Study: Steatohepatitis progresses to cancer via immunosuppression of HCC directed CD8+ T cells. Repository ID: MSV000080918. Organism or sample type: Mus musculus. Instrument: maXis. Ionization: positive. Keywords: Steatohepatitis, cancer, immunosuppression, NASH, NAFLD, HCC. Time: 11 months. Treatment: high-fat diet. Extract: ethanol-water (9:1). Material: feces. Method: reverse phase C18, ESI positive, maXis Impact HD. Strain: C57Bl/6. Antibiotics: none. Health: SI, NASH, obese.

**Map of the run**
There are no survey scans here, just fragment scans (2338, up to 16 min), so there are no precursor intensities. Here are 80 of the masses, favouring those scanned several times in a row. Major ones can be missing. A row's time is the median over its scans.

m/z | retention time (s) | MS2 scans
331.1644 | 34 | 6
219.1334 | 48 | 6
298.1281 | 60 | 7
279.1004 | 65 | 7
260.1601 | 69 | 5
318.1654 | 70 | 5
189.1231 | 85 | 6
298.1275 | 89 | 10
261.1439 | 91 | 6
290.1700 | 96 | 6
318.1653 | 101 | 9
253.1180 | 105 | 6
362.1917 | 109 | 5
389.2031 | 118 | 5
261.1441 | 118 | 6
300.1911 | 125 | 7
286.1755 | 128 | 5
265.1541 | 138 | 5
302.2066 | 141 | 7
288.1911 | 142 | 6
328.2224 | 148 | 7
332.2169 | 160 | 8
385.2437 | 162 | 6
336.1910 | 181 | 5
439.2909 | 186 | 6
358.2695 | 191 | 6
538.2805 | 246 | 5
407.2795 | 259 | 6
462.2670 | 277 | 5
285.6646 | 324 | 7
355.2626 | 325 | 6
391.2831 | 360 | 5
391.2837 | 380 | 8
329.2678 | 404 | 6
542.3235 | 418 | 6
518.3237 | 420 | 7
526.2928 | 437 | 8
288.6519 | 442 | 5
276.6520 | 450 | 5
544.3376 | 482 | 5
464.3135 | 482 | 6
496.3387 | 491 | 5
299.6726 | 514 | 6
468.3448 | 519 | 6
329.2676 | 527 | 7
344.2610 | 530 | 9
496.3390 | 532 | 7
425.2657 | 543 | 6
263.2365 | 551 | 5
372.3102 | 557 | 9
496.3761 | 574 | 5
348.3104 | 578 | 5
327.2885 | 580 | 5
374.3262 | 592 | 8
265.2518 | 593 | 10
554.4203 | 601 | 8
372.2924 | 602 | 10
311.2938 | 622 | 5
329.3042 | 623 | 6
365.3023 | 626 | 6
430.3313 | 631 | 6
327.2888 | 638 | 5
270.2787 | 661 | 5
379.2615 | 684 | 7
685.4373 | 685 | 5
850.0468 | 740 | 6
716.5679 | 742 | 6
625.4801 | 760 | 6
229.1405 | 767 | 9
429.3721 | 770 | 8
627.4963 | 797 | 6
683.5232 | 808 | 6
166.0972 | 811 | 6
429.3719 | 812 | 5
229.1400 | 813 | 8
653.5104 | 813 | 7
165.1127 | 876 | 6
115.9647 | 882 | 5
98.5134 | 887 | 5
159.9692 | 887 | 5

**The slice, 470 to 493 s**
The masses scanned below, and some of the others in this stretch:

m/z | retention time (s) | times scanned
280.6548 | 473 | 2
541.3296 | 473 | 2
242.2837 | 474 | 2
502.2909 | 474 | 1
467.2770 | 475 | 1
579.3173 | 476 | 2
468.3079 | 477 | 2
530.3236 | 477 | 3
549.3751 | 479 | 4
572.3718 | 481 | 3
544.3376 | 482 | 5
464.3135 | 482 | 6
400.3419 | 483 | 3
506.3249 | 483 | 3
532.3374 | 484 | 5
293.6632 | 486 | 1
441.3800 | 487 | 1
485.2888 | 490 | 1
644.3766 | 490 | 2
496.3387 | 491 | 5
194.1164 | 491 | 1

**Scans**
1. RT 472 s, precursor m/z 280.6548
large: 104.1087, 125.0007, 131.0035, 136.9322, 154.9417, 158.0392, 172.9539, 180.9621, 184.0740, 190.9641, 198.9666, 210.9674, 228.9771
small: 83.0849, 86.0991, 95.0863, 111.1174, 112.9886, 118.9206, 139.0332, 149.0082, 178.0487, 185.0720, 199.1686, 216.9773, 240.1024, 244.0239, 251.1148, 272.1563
Reads as inorganic or metal-containing ion. A better scan would help confirm this.

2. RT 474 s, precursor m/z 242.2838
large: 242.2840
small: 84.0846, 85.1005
Ion formula probably C16H36N+. A better scan would help confirm this.

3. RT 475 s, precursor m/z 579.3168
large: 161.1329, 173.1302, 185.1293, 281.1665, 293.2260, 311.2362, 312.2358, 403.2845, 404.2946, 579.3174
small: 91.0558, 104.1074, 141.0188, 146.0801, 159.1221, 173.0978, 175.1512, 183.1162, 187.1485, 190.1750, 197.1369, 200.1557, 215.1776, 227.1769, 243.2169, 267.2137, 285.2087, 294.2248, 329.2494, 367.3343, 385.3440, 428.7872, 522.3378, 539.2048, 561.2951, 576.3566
Ion formula probably C31H47O10+. A better scan would help confirm this.

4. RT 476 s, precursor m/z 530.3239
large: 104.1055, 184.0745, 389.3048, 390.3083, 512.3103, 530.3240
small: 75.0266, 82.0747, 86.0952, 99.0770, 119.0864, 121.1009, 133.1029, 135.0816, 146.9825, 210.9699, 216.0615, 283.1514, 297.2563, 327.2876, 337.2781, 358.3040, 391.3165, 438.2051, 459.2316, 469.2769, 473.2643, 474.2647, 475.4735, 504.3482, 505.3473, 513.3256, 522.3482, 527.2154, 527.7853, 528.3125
Composition C27H49NO7P+; not identified further.

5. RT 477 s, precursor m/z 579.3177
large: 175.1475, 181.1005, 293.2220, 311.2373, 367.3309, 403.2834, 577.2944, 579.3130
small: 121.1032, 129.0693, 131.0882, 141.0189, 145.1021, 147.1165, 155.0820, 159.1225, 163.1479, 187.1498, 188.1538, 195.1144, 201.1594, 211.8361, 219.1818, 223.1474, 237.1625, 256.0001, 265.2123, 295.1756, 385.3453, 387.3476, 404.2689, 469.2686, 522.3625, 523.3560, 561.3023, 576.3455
By mass alone: 163.1479 C12H19+, 155.0820 C7H11N2O2+, 147.1165 C11H15+, 141.0189 C6H5O4+, 129.0693 C10H9+. No formula scored well. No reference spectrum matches.

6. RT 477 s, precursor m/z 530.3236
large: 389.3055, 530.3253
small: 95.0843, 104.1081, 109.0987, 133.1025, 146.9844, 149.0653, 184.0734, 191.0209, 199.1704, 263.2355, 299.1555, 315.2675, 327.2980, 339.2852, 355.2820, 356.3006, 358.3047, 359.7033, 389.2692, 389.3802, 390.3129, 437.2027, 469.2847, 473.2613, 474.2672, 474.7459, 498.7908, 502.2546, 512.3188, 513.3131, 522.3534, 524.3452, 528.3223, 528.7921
Ion formula probably C27H49NO7P+.

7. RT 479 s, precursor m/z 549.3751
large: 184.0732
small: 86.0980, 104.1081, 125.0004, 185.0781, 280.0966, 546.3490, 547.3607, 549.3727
A weak lead: LPC 20:2, C28H54NO7P, [M+H]+. The selected precursor is its M+1 isotope peak.

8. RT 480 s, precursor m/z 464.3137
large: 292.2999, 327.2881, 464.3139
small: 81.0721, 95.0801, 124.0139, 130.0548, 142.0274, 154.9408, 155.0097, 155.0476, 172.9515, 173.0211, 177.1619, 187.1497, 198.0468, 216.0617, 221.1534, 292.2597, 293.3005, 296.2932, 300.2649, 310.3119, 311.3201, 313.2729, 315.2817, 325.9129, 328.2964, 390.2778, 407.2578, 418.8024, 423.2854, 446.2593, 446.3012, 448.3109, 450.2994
Composition C23H47NO6P+; not identified further. A better scan would help confirm this.

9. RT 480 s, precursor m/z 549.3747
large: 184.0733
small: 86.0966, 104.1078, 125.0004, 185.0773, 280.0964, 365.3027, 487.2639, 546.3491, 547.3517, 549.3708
A weak lead: LPC 20:2, C28H54NO7P, [M+H]+. The selected precursor is its M+1 isotope peak.

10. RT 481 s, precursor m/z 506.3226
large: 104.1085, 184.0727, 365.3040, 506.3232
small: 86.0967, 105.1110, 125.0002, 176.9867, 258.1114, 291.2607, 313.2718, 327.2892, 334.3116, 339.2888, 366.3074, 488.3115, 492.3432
Composition C25H49NO7P+; not identified further.
Annotated peaks:
125.0002 C2H6O4P+
184.0727 C5H15NO4P+
258.1114 C8H21NO6P+
327.2892 C20H39O3+
365.3040 C23H41O3+
506.3232 C25H49NO7P+ (precursor)

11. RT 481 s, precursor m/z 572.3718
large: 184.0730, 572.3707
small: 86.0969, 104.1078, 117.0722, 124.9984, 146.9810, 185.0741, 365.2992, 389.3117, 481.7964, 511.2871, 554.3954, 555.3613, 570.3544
Probably LPC 22:4, C30H54NO7P, as [M+H]+.
Annotated peaks:
86.0969 C5H12N+
104.1078 C5H14NO+
184.0730 C5H15NO4P+
572.3707 C30H55NO7P+ (precursor)

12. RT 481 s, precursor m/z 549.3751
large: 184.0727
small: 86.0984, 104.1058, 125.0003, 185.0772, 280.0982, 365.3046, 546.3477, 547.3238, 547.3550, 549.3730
A weak lead: LPC 20:2, C28H54NO7P, [M+H]+. The selected precursor is its M+1 isotope peak.

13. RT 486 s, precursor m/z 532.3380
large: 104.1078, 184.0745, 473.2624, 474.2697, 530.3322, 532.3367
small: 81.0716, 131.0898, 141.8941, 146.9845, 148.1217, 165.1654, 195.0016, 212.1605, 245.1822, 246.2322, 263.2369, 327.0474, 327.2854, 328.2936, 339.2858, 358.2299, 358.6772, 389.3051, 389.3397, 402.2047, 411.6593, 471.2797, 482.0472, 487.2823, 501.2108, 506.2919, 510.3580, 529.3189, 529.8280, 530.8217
Ion formula probably C25H52NNaO7P+.
Annotated peaks:
104.1078 C5H14NO+
146.9845 C4H4O4P+
263.2369 C18H31O+
339.2858 C19H40NaO3+
389.3397 C24H46NaO2+
473.2624 C22H43NaO7P+ loss of C3H9N
532.3367 C25H52NNaO7P+ (precursor)

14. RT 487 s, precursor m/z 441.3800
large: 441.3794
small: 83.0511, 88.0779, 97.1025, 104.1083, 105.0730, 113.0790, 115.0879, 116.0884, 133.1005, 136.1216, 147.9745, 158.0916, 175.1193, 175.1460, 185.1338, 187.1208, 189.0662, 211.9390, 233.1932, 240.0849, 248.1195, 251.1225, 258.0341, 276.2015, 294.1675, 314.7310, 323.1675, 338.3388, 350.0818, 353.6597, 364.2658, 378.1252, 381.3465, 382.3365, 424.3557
[M+H]+ of C24H48N4O3; a weak lead is CCCCCCCCCCCCCCCCCC(=O)NC(CCCN=C(N)N)C(=O)O or something close to it.

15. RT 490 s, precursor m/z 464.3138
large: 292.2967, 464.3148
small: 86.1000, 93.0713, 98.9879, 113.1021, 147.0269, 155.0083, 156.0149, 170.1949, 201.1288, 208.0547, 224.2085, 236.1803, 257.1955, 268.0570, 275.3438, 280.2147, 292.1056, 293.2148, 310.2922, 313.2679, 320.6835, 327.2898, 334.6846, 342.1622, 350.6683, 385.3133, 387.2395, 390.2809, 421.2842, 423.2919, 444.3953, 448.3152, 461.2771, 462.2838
Composition C23H47NO6P+; not identified further. A better scan would help confirm this.

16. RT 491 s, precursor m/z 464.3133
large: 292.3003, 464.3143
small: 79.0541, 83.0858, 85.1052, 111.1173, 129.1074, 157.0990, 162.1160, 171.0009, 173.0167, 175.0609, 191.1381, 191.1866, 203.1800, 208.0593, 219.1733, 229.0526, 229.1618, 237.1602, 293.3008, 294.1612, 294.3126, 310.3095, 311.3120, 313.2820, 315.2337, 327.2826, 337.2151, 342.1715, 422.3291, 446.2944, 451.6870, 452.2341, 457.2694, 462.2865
A weak lead: LPE O-18:2, C23H46NO6P, [M+H]+. A better scan would help confirm this.
Annotated peaks:
79.0541 C6H7+
83.0858 C6H11+
111.1173 C8H15+
203.1800 C15H23+
292.3003 C20H38N+
310.3095 C20H40NO+
337.2151 C16H34O5P+
464.3143 C23H47NO6P+ (precursor)

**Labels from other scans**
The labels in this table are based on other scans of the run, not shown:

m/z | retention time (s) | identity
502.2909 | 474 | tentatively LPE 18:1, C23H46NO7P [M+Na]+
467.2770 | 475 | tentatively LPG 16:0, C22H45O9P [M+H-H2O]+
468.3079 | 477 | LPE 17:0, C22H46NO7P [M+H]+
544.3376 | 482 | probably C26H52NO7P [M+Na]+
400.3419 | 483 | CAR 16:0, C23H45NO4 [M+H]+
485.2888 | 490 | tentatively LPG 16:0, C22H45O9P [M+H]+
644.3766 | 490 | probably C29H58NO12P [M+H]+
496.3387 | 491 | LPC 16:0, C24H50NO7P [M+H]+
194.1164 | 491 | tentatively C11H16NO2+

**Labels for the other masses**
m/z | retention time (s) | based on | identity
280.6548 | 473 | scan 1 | probably an inorganic or metal-containing ion
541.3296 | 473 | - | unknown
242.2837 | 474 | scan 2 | tentatively C16H36N+
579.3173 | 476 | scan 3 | tentatively C31H47O10+
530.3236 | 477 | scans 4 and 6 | probably C27H49NO7P+
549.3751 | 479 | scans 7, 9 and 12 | perhaps an isotope peak of C28H55NO7P+
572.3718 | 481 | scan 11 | likely LPC 22:4, C30H54NO7P [M+H]+
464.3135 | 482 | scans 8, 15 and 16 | tentatively LPE O-18:2, C23H46NO6P [M+H]+
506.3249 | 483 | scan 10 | C25H49NO7P+
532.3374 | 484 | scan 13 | tentatively C25H52NNaO7P+
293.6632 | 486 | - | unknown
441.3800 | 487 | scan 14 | tentatively CCCCCCCCCCCCCCCCCC(=O)NC(CCCN=C(N)N)C(=O)O or an isomer, C24H48N4O3 [M+H]+